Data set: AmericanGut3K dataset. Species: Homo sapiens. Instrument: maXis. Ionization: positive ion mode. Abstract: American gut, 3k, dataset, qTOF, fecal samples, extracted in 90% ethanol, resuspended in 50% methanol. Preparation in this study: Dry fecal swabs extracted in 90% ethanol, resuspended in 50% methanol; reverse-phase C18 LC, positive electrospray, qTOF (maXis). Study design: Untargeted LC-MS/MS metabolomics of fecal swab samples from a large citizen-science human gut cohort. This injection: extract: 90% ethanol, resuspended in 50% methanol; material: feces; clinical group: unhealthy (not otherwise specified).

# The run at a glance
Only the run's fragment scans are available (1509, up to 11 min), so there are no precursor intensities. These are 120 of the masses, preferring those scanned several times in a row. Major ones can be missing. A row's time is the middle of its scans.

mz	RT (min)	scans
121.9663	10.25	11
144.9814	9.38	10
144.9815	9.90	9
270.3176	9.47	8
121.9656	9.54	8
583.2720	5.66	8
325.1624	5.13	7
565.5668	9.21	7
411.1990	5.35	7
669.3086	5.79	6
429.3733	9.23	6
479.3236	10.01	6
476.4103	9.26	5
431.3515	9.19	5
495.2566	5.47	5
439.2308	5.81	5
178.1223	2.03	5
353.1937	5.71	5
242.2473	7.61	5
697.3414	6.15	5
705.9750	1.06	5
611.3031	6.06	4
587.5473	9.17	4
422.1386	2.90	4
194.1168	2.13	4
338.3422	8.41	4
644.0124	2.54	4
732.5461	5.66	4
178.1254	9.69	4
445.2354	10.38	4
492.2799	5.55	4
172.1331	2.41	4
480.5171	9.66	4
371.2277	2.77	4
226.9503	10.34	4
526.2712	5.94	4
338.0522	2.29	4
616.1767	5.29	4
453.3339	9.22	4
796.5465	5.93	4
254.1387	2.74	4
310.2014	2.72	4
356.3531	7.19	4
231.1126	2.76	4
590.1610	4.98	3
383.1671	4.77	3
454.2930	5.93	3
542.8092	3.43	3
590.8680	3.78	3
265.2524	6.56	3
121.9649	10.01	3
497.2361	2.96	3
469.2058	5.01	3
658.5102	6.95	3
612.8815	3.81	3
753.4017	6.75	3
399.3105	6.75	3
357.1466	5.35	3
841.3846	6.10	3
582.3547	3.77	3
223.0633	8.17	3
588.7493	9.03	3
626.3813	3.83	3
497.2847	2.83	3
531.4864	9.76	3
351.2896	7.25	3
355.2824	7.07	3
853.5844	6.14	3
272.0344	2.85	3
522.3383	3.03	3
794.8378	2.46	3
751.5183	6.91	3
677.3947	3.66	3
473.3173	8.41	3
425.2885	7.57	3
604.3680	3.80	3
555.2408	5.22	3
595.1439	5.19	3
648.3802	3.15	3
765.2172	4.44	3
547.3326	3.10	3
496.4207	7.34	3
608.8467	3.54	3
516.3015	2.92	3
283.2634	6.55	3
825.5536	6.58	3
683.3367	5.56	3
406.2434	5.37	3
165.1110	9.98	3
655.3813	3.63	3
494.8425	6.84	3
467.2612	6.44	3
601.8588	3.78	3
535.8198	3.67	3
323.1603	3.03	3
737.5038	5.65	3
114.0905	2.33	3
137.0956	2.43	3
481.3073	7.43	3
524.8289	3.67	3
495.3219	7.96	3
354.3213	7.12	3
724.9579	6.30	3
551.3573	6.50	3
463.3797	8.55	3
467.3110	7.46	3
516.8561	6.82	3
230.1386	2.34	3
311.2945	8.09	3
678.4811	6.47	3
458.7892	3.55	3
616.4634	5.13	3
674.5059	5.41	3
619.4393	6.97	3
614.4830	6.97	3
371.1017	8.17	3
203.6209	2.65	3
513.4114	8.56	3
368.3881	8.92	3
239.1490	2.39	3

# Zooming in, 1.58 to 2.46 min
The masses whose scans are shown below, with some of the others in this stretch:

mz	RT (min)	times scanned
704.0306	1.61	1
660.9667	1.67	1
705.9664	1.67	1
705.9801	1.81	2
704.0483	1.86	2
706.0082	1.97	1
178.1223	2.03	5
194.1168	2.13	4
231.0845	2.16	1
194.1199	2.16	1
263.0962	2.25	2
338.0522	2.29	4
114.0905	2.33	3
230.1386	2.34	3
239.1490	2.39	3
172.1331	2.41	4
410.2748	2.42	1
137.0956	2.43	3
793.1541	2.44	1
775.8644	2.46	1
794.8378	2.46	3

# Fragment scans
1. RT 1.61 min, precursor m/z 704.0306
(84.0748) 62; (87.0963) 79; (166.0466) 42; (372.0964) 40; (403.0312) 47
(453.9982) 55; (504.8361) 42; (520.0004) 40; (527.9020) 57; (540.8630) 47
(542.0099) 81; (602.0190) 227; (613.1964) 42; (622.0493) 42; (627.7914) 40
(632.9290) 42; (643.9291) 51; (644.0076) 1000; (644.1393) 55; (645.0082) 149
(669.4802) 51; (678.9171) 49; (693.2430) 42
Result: Best formula C18H20ClF2N3O22 as [M+H]+; not identified further.
Assigned peaks: 527.9020 C9H4ClFN3O20+ | 622.0493 C18H21FNO22+ | 644.0076 C16H17ClF2N3O20+

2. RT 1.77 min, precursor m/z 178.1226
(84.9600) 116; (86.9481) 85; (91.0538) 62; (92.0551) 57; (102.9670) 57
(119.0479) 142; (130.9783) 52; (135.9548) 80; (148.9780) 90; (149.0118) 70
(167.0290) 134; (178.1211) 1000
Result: Best ion formula, uncertain: C11H16NO+.

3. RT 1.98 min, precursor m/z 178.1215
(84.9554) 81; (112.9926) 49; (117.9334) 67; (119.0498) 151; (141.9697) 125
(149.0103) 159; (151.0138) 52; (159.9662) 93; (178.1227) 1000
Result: Best ion formula, uncertain: C11H16NO+. A better scan would help confirm this.

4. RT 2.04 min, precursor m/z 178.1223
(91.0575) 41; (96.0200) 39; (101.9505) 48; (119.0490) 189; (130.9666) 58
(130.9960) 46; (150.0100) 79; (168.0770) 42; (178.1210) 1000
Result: Ion formula C11H16NO+; adduct and structure open.

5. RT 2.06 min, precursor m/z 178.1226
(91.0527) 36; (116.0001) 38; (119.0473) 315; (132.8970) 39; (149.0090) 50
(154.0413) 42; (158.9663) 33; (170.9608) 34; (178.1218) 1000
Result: Ion formula C11H16NO+; adduct and structure open. A better scan would help confirm this.

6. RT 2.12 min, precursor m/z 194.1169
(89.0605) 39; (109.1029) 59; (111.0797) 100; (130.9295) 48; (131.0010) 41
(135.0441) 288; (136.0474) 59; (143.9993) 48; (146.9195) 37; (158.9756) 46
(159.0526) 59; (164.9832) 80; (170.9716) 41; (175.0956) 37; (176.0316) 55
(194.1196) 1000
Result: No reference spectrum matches. Candidate ion formulas, none certain: C11H16NO2+ 0.13. Precursor loses C3H9N to 135.0441. Small ions: 89.0605 C4H9O2+.

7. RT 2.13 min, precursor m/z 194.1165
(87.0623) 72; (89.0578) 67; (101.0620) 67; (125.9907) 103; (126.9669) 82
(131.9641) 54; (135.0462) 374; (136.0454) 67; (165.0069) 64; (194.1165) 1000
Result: Best ion formula, uncertain: C11H16NO2+. A better scan would help confirm this.

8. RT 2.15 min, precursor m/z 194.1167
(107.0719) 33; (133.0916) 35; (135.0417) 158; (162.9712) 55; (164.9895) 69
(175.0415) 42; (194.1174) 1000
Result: Best ion formula, uncertain: C11H16NO2+. A better scan would help confirm this.

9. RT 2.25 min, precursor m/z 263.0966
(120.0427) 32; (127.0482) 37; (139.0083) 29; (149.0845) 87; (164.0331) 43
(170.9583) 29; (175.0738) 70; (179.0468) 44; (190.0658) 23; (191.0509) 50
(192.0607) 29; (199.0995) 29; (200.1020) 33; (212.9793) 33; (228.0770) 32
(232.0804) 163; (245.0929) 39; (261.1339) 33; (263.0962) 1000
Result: Best ion formula, uncertain: C12H15N4OS+.

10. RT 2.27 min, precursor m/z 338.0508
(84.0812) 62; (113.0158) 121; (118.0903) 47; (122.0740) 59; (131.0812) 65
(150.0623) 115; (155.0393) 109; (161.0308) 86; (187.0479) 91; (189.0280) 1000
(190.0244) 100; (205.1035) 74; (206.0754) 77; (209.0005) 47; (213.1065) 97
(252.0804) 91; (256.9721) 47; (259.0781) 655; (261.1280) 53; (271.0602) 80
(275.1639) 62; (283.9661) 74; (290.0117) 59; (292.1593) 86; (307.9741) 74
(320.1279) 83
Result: [M+H]+ of C8H15N7O2S3; best candidate, uncertain: famotidine, NC(N)=Nc1nc(CSCCC(N)=NS(N)(=O)=O)cs1. Class: Azoles.
Candidates for C8H15N7O2S3 [M+H]+, with the chance of each: famotidine, NC(N)=Nc1nc(CSCCC(N)=NS(N)(=O)=O)cs1: 0.61 | other: 0.39
Assigned peaks: 113.0158 C4H5N2S+ | 122.0740 C3H12N3S+ | 131.0812 C5H11N2O2+ | 256.9721 C6H5N6S3+ | 259.0781 C8H15N6S2+

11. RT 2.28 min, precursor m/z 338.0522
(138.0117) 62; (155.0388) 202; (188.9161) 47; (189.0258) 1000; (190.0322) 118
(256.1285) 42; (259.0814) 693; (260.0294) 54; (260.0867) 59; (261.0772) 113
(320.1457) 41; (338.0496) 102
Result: [M+H]+ of C8H15N7O2S3; best candidate, uncertain: famotidine, NC(N)=Nc1nc(CSCCC(N)=NS(N)(=O)=O)cs1. Class: Azoles. A better scan would help confirm this.
Candidates for C8H15N7O2S3 [M+H]+, with the chance of each: famotidine, NC(N)=Nc1nc(CSCCC(N)=NS(N)(=O)=O)cs1: 0.57 | other: 0.43
Assigned peaks: 138.0117 C5H4N3S+ | 155.0388 C5H7N4S+ | 189.0258 C5H9N4S2+ | 338.0496 precursor

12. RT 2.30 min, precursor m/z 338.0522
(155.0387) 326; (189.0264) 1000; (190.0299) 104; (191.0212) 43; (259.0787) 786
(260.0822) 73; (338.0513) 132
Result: Best structure, with high confidence: famotidine, NC(N)=Nc1nc(CSCCC(N)=NS(N)(=O)=O)cs1 (C8H15N7O2S3, [M+H]+). Class: Azoles.
Candidates for C8H15N7O2S3 [M+H]+, with the chance of each: famotidine, NC(N)=Nc1nc(CSCCC(N)=NS(N)(=O)=O)cs1: 0.94 | other: 0.06
Assigned peaks: 155.0387 C5H7N4S+ (*Cc1csc(N=C(N)N)n1) | 189.0264 C5H9N4S2+ (*SCc1csc(N=C(N)N)n1) | 259.0787 C8H15N6S2+ (*N=C(N)CCSCc1csc(N=C(N)N)n1) | 338.0513 precursor

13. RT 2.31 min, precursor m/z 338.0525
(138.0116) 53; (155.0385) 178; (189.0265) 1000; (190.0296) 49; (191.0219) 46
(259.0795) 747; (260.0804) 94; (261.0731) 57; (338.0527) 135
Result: Best structure, with high confidence: famotidine, NC(N)=Nc1nc(CSCCC(N)=NS(N)(=O)=O)cs1 (C8H15N7O2S3, [M+H]+). Class: Azoles.
Candidates for C8H15N7O2S3 [M+H]+, with the chance of each: famotidine, NC(N)=Nc1nc(CSCCC(N)=NS(N)(=O)=O)cs1: 0.94 | other: 0.06
Assigned peaks: 138.0116 C5H4N3S+ | 155.0385 C5H7N4S+ (*Cc1csc(N=C(N)N)n1) | 189.0265 C5H9N4S2+ (*SCc1csc(N=C(N)N)n1) | 259.0795 C8H15N6S2+ (*N=C(N)CCSCc1csc(N=C(N)N)n1) | 338.0527 precursor

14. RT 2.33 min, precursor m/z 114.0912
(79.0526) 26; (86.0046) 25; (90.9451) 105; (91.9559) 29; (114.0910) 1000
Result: Ion formula C6H12NO+; adduct and structure open.

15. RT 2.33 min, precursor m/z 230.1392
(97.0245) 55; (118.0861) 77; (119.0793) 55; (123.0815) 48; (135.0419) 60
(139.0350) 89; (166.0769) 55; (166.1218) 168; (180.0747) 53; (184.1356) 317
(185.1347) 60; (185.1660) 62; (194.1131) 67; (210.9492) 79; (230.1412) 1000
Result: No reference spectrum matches. Formula: undetermined. Precursor loses CH2O2 + H2O to 166.1218. Small ions: 118.0861 C5H12NO2+.

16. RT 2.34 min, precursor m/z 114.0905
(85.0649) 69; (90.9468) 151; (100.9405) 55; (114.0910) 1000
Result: Ion formula C6H12NO+; adduct and structure open. A better scan would help confirm this.

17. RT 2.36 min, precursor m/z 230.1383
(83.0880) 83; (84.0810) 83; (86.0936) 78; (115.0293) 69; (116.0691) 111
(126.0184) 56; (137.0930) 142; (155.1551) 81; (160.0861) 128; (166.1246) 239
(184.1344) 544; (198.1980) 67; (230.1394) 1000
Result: Best ion formula, uncertain: C11H20NO4+. A better scan would help confirm this.

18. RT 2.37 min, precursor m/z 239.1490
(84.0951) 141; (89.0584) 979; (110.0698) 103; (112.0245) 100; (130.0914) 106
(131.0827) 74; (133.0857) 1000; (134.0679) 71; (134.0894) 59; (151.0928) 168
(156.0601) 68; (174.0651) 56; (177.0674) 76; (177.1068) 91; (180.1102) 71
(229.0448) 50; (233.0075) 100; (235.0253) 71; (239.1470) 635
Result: [M+H]+ of C10H22O6; best candidate, uncertain: pentaethylene glycol, OCCOCCOCCOCCOCCO.

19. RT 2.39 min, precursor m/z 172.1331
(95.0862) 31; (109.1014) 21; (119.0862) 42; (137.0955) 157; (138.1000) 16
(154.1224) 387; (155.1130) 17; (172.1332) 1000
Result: gabapentin, C9H17NO2, [M+H]+, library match (level 2). SMILES NCC1(CC(=O)O)CCCCC1. Class: Organic acids and derivatives / Carboxylic acids and derivatives.
Assigned peaks: 95.0862 C7H11+ | 109.1014 C8H13+ | 119.0862 C9H11+ | 137.0955 C9H13O+ | 154.1224 C9H16NO+ | 172.1332 precursor

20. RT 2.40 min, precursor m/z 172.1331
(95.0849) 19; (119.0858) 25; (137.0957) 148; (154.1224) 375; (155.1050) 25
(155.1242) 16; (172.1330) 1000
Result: gabapentin, C9H17NO2, [M+H]+, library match (level 2). SMILES NCC1(CC(=O)O)CCCCC1. Compound class: Organic acids and derivatives > Carboxylic acids and derivatives.
Assigned peaks: 95.0849 C7H11+ | 119.0858 C9H11+ | 137.0957 C9H13O+ | 154.1224 C9H16NO+ | 172.1330 precursor

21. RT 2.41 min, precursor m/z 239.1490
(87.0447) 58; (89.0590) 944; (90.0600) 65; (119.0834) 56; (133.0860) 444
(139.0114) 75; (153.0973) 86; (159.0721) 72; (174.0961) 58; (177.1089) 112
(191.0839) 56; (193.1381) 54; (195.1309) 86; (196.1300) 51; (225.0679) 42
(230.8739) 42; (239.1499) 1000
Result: [M+H]+ of C10H22O6; best candidate, uncertain: pentaethylene glycol, OCCOCCOCCOCCOCCO.
Candidates for C10H22O6 [M+H]+, with the chance of each: pentaethylene glycol, OCCOCCOCCOCCOCCO: 0.56 | other: 0.44
Assigned peaks: 87.0447 C4H7O2+ | 89.0590 C4H9O2+ | 239.1499 precursor

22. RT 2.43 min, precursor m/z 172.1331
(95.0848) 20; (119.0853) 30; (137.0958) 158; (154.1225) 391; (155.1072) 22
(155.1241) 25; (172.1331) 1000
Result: [M+H]+ of gabapentin (C9H17NO2); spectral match. NCC1(CC(=O)O)CCCCC1. Compound class: Carboxylic acids and derivatives.
Assigned peaks: 95.0848 C7H11+ | 119.0853 C9H11+ | 137.0958 C9H13O+ | 154.1225 C9H16NO+ | 155.1072 C9H15O2+ | 172.1331 precursor

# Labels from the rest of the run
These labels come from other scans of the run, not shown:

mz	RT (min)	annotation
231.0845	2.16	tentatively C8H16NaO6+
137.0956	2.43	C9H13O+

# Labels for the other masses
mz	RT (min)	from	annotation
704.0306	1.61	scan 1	probably C18H20ClF2N3O22 [M+H]+
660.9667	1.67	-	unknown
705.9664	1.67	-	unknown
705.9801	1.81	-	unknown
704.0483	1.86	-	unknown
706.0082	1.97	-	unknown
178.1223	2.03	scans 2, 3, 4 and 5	tentatively C11H16NO+
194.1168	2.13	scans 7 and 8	tentatively C11H16NO2+
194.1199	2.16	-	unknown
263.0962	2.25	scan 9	tentatively C12H15N4OS+
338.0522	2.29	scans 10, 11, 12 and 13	famotidine, C8H15N7O2S3 [M+H]+
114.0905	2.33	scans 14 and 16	probably C6H12NO+
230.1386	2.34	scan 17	tentatively C11H20NO4+
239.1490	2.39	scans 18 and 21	tentatively pentaethylene glycol, C10H22O6 [M+H]+, usually a lab contaminant
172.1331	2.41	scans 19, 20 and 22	putatively gabapentin, C9H17NO2 [M+H]+
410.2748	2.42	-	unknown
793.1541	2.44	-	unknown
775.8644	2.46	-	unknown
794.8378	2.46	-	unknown